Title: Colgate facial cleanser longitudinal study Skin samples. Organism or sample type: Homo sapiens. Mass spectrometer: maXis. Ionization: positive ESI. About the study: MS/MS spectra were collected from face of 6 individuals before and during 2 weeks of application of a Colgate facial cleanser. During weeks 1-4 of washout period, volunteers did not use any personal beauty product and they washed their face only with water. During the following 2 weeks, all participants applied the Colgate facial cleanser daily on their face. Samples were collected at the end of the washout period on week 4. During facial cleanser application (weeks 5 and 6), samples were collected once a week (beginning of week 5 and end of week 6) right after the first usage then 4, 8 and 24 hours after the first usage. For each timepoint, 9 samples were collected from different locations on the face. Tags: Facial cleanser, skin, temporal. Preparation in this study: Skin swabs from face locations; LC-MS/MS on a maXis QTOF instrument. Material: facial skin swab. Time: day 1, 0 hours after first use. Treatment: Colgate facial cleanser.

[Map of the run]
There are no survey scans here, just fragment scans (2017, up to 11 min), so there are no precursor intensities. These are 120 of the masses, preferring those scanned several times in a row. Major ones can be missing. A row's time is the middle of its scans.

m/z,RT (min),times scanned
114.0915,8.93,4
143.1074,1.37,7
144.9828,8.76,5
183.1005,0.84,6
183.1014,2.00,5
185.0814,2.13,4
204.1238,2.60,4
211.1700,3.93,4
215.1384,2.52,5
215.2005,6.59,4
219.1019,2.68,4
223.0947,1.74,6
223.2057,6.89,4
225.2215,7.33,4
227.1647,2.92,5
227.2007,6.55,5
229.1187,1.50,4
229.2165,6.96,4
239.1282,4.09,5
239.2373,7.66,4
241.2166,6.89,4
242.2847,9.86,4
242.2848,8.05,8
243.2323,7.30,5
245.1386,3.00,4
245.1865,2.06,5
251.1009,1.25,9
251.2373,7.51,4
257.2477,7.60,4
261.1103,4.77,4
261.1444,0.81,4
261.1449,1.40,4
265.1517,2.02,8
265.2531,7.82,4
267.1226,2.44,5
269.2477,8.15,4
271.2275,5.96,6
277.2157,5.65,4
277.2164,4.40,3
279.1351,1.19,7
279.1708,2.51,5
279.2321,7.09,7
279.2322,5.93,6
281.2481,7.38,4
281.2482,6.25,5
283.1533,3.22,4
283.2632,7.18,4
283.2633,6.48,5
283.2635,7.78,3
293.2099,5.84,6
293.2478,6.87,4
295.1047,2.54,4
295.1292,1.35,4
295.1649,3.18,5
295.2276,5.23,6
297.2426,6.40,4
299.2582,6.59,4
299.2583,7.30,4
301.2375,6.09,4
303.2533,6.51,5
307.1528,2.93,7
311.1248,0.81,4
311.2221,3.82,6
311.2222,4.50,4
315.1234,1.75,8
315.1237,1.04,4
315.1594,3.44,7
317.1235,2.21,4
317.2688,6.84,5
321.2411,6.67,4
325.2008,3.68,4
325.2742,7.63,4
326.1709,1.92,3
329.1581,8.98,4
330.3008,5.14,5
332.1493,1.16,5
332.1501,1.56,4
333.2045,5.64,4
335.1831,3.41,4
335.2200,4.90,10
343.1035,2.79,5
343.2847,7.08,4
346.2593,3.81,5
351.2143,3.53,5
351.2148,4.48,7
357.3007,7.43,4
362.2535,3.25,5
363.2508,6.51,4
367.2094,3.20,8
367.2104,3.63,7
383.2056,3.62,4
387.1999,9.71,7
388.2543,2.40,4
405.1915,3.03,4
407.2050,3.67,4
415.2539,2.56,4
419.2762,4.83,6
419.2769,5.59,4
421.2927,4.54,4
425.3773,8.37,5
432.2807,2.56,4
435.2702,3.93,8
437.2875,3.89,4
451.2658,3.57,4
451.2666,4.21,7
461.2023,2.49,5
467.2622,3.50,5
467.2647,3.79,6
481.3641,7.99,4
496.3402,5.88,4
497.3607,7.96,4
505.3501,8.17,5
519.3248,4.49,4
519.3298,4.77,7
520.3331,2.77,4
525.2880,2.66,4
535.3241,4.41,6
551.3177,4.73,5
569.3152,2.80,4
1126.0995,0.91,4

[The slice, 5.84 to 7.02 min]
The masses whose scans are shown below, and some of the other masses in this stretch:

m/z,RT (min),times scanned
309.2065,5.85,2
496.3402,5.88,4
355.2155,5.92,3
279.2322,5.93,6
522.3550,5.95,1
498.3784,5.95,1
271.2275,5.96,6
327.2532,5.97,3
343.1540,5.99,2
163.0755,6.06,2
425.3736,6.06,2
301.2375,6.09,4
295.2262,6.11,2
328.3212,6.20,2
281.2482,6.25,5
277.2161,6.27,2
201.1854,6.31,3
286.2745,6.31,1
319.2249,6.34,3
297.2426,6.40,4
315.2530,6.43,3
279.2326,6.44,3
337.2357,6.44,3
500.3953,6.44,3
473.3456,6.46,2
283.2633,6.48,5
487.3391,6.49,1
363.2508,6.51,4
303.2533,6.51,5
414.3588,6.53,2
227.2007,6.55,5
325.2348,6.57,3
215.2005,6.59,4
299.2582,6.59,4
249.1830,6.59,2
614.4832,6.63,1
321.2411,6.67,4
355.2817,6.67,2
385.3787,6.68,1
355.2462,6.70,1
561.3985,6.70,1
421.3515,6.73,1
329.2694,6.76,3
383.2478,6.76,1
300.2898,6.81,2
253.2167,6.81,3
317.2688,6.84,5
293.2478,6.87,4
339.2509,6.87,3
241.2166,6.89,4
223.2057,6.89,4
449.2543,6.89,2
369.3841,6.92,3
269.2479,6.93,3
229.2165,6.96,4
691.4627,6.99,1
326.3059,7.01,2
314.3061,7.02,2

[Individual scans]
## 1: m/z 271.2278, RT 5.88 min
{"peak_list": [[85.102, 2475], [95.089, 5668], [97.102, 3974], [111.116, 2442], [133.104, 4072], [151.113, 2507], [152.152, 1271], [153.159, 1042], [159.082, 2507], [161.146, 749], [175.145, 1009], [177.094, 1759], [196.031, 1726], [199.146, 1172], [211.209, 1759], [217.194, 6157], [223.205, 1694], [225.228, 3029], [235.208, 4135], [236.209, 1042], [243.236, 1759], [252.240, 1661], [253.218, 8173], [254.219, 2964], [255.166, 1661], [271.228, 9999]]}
The ion is C16H31O3+. This scan alone may not settle the call.

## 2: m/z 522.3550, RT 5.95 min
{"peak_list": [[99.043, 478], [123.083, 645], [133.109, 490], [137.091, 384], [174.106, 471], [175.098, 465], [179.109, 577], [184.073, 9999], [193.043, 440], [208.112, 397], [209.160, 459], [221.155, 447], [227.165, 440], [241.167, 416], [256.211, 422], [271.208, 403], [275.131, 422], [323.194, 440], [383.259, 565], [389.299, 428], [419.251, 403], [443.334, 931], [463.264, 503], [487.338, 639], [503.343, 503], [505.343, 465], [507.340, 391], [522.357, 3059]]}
Tentative composition C26H53NO7P+. Estimated probability 0.73.
Assigned peaks:
  522.357: C26H53NO7P+ (precursor)
  227.165: C13H23O3+
  221.155: C14H21O2+
  184.073: C5H15NO4P+
  99.043: C5H7O2+

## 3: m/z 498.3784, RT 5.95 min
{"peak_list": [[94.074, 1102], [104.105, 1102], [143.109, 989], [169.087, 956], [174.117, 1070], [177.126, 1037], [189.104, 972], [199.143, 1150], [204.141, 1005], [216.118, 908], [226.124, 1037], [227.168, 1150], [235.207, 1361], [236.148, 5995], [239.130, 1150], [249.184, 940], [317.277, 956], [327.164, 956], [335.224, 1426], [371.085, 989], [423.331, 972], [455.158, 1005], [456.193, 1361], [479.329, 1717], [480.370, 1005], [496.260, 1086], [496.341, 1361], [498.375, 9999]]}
Tentative composition C28H52NO6+.

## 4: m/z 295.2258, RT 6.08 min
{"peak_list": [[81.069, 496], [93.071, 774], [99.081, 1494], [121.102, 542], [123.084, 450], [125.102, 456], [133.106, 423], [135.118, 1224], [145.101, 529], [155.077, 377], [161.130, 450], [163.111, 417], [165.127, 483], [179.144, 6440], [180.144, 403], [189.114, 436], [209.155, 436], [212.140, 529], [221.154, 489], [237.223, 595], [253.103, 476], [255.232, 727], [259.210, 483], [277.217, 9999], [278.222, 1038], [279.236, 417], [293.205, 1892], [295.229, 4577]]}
Ion C18H31O3+, likely [M+H]+ of C18H30O3; structure open. Estimated probability 0.85.
Assigned peaks:
  295.229: C18H31O3+ (precursor)
  277.217: C18H29O2+ (H2O lost)
  237.223: C16H29O+ (C2H2O2 lost)
  221.154: C14H21O2+ (C4H10O lost)
  179.144: C12H19O+
  165.127: C11H17O+
  163.111: C11H15O+
  145.101: C11H13+
  135.118: C10H15+
  121.102: C9H13+
  99.081: C6H11O+
  81.069: C6H9+

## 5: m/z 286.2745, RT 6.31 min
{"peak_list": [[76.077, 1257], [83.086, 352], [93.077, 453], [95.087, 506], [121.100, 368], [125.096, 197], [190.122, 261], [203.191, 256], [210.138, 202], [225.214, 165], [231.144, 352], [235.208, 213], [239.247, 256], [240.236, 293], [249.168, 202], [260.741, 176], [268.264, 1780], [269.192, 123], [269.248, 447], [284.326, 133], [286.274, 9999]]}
Ion C17H36NO2+, likely [M+H]+ of C17H35NO2; structure open. Estimated probability 0.97. Likely class: Fatty Acyls.
Structure candidates for C17H35NO2 [M+H]+, most likely first:
  N-(2-hydroxypropyl)tetradecanamide, CCCCCCCCCCCCCC(=O)NCC(C)O 46%
  none of these 54%
Assigned peaks:
  286.274: C17H36NO2+ (precursor)
  269.248: C17H33O2+ (NH3 lost)
  268.264: C17H34NO+ (H2O lost)
  125.096: C8H13O+
  121.100: C9H13+
  95.087: C7H11+
  83.086: C6H11+
  76.077: C3H10NO+

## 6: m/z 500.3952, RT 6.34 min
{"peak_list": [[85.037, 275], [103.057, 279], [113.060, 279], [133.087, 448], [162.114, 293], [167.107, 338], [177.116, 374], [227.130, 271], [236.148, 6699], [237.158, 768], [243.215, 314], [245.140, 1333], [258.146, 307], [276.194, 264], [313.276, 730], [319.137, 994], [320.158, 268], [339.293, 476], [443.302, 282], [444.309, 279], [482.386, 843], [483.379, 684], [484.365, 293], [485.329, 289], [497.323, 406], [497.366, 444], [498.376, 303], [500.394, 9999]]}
Tentative composition C28H54NO6+. Estimated probability 0.60.
Assigned peaks:
  500.394: C28H54NO6+ (precursor)
  484.365: C27H50NO6+ (CH4 lost)
  482.386: C28H52NO5+ (H2O lost)
  236.148: C10H22NO5+
  167.107: C10H15O2+
  113.060: C6H9O2+

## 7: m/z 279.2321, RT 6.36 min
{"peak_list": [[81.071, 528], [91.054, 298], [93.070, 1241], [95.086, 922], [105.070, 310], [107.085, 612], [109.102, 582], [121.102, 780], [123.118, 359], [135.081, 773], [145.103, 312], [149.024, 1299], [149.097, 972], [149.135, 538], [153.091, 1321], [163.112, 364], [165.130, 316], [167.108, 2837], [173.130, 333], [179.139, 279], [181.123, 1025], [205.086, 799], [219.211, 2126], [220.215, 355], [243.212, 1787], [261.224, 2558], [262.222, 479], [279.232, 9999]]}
The ion is C18H31O2+. Estimated probability 1.00.
Assigned peaks:
  279.232: C18H31O2+ (precursor)
  243.212: C18H27+ (2 H2O lost)
  219.211: C16H27+ (C2H4O2 lost)
  181.123: C11H17O2+ (C7H14 lost)
  167.108: C10H15O2+
  163.112: C11H15O+
  153.091: C9H13O2+
  149.097: C10H13O+
  135.081: C9H11O+
  121.102: C9H13+
  107.085: C8H11+
  105.070: C8H9+
  95.086: C7H11+
  93.070: C7H9+
  91.054: C7H7+
  81.071: C6H9+

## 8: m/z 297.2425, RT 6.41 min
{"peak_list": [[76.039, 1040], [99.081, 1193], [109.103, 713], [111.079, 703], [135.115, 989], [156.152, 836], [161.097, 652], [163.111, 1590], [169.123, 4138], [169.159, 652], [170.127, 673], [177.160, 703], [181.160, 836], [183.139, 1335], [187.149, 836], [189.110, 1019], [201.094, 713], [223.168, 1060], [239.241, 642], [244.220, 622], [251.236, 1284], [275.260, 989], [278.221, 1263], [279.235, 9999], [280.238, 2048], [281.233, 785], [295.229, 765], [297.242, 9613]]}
The ion is C18H33O3+.

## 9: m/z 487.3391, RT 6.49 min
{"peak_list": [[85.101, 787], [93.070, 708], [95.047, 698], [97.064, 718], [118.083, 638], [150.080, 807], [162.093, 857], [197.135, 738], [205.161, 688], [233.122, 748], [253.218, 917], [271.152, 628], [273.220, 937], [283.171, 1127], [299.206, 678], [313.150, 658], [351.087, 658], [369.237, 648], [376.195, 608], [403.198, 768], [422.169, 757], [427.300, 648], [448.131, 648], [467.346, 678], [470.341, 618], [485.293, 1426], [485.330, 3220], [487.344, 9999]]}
Tentative composition C30H47O5+.

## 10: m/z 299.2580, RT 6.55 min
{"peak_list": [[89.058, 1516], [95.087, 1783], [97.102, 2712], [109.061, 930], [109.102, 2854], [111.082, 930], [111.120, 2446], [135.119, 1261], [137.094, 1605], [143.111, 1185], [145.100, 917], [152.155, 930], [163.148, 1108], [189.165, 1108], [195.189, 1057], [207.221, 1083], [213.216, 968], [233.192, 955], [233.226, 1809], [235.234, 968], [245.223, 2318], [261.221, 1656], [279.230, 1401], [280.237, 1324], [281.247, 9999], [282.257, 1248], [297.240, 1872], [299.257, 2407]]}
The ion is C18H35O3+. Estimated probability 0.99.
Structure candidates for C18H34O3 [M+H]+, most likely first:
  FA 18:1+1O, CCCCCCCCC1OC1CCCCCCCC(=O)O 25%
  12-Oxooctadecanoic acid, CCCCCCC(=O)CCCCCCCCCCC(=O)O 4%
  10-Oxooctadecanoic acid, CCCCCCCCC(=O)CCCCCCCCC(=O)O 4%
  none of these 67%
Assigned peaks:
  299.257: C18H35O3+ (precursor)
  281.247: C18H33O2+ (H2O lost)
  233.226: C17H29+
  163.148: C12H19+
  145.100: C11H13+
  109.102: C8H13+
  97.102: C7H13+

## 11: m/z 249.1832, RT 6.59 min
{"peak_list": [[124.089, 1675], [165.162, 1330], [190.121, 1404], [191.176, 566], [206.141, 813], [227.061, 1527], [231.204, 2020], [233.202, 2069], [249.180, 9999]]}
Tentative composition C14H26NaO2+. This scan alone may not settle the call.

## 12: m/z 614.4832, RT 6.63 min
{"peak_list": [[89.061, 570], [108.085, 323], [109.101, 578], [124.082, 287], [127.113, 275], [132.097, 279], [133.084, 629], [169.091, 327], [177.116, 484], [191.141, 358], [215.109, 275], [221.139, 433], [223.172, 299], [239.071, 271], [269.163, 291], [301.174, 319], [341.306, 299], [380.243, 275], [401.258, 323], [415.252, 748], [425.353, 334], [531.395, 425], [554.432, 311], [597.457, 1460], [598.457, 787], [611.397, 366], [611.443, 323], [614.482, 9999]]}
Tentative composition C31H68NO10+. This scan alone may not settle the call.

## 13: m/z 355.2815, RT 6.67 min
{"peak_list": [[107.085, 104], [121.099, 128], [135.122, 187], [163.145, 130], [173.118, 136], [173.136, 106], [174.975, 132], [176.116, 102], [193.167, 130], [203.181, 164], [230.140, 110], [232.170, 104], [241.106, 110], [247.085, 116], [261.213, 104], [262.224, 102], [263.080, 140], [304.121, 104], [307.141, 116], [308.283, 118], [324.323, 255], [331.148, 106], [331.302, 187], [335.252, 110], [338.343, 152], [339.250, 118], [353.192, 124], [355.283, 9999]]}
Tentative composition C21H39O4+. This scan alone may not settle the call.

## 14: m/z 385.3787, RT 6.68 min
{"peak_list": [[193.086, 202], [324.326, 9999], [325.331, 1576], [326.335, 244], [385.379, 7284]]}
Ion C23H49N2O2+, likely [M+H]+ of C23H48N2O2; structure open. Estimated probability 0.71.
Structure candidates for C23H48N2O2 [M+H]+, most likely first:
  N,N-dimethyl-3-(octadecanoylamino)propan-1-amine oxide, CCCCCCCCCCCCCCCCCC(=O)NCCC[N+](C)(C)[O-] 49%
  none of these 51%
Assigned peaks:
  385.379: C23H49N2O2+ (precursor)
  324.326: C21H42NO+ (C2H7NO lost)

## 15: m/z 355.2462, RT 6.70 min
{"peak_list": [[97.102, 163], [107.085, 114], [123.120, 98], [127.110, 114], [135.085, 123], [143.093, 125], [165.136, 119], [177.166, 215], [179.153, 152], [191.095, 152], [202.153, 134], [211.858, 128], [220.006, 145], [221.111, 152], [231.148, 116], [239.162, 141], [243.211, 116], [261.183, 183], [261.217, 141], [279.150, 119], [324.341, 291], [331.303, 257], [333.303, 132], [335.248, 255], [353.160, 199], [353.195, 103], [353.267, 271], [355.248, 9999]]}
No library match. No confident formula. Small ions: 97.102 C7H13+.

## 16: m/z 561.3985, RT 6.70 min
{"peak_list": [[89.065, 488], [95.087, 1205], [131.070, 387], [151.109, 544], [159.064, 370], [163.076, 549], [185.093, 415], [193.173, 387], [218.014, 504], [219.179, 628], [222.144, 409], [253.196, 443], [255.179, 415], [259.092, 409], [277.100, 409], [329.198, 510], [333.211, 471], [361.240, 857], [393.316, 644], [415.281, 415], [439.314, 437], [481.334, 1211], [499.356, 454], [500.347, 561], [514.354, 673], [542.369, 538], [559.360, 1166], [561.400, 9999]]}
Tentative composition C28H58NaO9+. This ion alone may not settle the call.

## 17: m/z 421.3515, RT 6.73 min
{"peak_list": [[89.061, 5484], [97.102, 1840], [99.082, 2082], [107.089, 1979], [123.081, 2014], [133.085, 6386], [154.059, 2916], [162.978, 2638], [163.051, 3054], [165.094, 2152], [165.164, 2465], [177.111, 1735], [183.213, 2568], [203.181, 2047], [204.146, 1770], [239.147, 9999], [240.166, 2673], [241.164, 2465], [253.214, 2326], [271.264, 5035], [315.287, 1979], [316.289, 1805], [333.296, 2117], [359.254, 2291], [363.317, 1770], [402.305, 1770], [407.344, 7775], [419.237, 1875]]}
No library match. No confident formula. Small ions: 165.164 C12H21+, 123.081 C8H11O+, 97.102 C7H13+.

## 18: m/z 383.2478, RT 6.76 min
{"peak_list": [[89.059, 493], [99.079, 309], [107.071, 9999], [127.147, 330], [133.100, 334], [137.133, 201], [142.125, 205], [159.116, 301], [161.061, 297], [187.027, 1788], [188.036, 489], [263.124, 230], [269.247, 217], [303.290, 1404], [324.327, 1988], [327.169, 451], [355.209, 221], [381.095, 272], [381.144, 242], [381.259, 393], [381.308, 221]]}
Tentatively 2-(2-tetradecoxyethoxy)ethyl hydrogen sulfate, CCCCCCCCCCCCCCOCCOCCOS(=O)(=O)O or a related isomer (C18H38O6S, [M+H]+). Estimated probability 0.62.
Assigned peaks:
  303.290: C18H39O3+ (SO3 lost)
  187.027: C4H11O6S+
  107.071: C4H11O3+
  89.059: C4H9O2+

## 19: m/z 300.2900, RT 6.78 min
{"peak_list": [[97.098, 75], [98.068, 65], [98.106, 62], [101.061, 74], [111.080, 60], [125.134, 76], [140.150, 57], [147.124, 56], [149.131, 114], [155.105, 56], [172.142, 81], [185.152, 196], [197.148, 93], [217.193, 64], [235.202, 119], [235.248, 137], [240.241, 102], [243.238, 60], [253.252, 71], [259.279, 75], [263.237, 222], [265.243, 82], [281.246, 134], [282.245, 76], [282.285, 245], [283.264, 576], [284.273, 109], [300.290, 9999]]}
The ion is C18H38NO2+.

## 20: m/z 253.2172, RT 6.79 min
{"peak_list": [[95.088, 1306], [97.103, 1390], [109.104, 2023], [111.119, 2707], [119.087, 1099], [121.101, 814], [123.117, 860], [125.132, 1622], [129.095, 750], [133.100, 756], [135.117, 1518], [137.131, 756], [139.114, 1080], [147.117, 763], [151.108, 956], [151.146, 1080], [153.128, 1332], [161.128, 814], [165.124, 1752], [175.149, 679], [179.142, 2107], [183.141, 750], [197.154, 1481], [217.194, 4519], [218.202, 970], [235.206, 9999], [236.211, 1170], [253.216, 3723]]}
The ion is C16H29O2+. Estimated probability 0.99.
Assigned peaks:
  253.216: C16H29O2+ (precursor)
  235.206: C16H27O+ (H2O lost)
  217.194: C16H25+ (2 H2O lost)
  197.154: C12H21O2+ (C4H8 lost)
  179.142: C12H19O+ (C4H10O lost)
  175.149: C13H19+
  153.128: C10H17O+
  137.131: C10H17+
  135.117: C10H15+
  133.100: C10H13+
  125.132: C9H17+
  123.117: C9H15+
  121.101: C9H13+

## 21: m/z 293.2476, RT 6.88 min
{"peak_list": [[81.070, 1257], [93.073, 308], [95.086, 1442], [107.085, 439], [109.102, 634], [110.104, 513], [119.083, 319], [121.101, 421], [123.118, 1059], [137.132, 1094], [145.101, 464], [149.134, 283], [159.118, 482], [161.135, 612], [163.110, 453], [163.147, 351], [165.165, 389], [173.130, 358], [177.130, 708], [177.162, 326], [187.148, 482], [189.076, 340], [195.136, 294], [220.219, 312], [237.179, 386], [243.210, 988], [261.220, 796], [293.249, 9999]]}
The ion is C19H33O2+. Estimated probability 1.00.
Assigned peaks:
  293.249: C19H33O2+ (precursor)
  261.220: C18H29O+ (CH4O lost)
  243.210: C18H27+
  195.136: C12H19O2+ (C7H14 lost)
  165.165: C12H21+
  163.147: C12H19+
  163.110: C11H15O+
  145.101: C11H13+
  137.132: C10H17+
  123.118: C9H15+
  121.101: C9H13+
  109.102: C8H13+
  107.085: C8H11+
  95.086: C7H11+
  81.070: C6H9+

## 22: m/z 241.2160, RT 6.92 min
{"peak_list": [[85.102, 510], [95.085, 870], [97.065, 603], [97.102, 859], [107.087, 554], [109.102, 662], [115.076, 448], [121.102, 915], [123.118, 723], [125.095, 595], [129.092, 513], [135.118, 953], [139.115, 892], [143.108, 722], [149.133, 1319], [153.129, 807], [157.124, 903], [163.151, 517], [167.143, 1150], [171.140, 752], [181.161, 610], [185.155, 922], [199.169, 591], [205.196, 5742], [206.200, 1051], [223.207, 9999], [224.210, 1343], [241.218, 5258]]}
Ion C15H29O2+, likely [M+H]+ of C15H28O2; structure open. Estimated probability 0.94.
Assigned peaks:
  241.218: C15H29O2+ (precursor)
  223.207: C15H27O+ (H2O lost)
  205.196: C15H25+ (2 H2O lost)
  199.169: C12H23O2+ (C3H6 lost)
  185.155: C11H21O2+ (C4H8 lost)
  167.143: C11H19O+ (C4H10O lost)
  129.092: C7H13O2+
  125.095: C8H13O+
  121.102: C9H13+
  115.076: C6H11O2+
  109.102: C8H13+
  97.102: C7H13+
  97.065: C6H9O+
  95.085: C7H11+
  85.102: C6H13+

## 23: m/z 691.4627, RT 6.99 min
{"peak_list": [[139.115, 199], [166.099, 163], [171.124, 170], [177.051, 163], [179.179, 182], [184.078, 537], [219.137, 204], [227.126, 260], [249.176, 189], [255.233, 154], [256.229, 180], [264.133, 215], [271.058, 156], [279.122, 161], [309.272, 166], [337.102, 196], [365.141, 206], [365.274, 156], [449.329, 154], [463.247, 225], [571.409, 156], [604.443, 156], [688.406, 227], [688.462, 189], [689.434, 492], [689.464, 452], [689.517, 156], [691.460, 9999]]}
Tentative composition C34H68NaO12+. This ion alone may not settle the call.

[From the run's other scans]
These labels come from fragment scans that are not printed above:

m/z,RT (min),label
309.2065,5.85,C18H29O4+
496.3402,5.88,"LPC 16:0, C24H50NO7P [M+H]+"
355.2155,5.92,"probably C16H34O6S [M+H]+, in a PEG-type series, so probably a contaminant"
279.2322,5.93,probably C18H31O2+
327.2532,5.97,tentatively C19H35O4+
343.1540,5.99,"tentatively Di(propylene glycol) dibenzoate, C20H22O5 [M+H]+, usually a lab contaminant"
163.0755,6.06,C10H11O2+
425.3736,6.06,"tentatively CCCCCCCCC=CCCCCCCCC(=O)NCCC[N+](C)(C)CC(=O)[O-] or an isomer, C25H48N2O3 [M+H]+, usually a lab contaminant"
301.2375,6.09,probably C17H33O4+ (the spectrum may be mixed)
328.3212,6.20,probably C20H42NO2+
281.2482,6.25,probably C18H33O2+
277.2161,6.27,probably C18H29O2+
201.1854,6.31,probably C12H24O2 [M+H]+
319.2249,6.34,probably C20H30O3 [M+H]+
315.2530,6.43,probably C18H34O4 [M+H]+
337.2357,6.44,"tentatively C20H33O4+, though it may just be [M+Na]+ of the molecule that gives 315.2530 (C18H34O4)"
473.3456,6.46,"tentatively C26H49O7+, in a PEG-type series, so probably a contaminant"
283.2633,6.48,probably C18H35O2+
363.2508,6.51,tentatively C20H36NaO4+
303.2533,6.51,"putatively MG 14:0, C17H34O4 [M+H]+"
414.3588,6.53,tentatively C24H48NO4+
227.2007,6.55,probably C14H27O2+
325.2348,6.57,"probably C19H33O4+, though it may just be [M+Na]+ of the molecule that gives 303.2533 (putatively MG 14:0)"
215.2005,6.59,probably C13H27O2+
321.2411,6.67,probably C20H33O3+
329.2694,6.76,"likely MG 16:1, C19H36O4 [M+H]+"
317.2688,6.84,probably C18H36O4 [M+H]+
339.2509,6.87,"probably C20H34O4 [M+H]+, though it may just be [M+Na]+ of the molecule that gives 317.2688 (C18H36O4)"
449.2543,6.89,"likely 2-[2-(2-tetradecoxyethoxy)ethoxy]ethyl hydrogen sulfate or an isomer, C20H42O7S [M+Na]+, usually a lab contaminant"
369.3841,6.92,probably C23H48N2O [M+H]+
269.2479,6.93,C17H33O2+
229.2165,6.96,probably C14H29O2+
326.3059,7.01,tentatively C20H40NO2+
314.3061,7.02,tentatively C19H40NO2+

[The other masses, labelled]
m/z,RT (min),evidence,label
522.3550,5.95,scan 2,tentatively C26H53NO7P+
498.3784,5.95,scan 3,tentatively C28H52NO6+
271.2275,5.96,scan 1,probably C16H31O3+
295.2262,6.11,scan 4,probably C18H30O3 [M+H]+
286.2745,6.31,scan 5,probably C17H35NO2 [M+H]+
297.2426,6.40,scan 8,probably C18H33O3+
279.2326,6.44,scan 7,C18H31O2+
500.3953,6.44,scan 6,tentatively C28H54NO6+
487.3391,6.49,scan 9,tentatively C30H47O5+
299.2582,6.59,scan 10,C18H35O3+
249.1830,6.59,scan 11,tentatively C14H26NaO2+
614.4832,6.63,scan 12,tentatively C31H68NO10+
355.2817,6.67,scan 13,tentatively C21H39O4+
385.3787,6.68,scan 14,probably C23H48N2O2 [M+H]+
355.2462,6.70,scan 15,no label
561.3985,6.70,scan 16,"tentatively C28H58NaO9+, in a PEG-type series, so probably a contaminant"
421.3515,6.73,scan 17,no label
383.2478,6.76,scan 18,"tentatively 2-(2-tetradecoxyethoxy)ethyl hydrogen sulfate or an isomer, C18H38O6S [M+H]+, usually a lab contaminant"
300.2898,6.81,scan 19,probably C18H38NO2+
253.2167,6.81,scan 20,C16H29O2+
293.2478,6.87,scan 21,C19H33O2+
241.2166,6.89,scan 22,probably C15H28O2 [M+H]+
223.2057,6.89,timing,probably [M+H-H2O]+ of the molecule that gives 241.2166 (C15H28O2)
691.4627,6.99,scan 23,tentatively C34H68NaO12+

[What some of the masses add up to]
- At 6.89 min, 2 masses probably come from one molecule, C15H28O2: 241.2166 [M+H]+ and 223.2057 [M+H-H2O]+.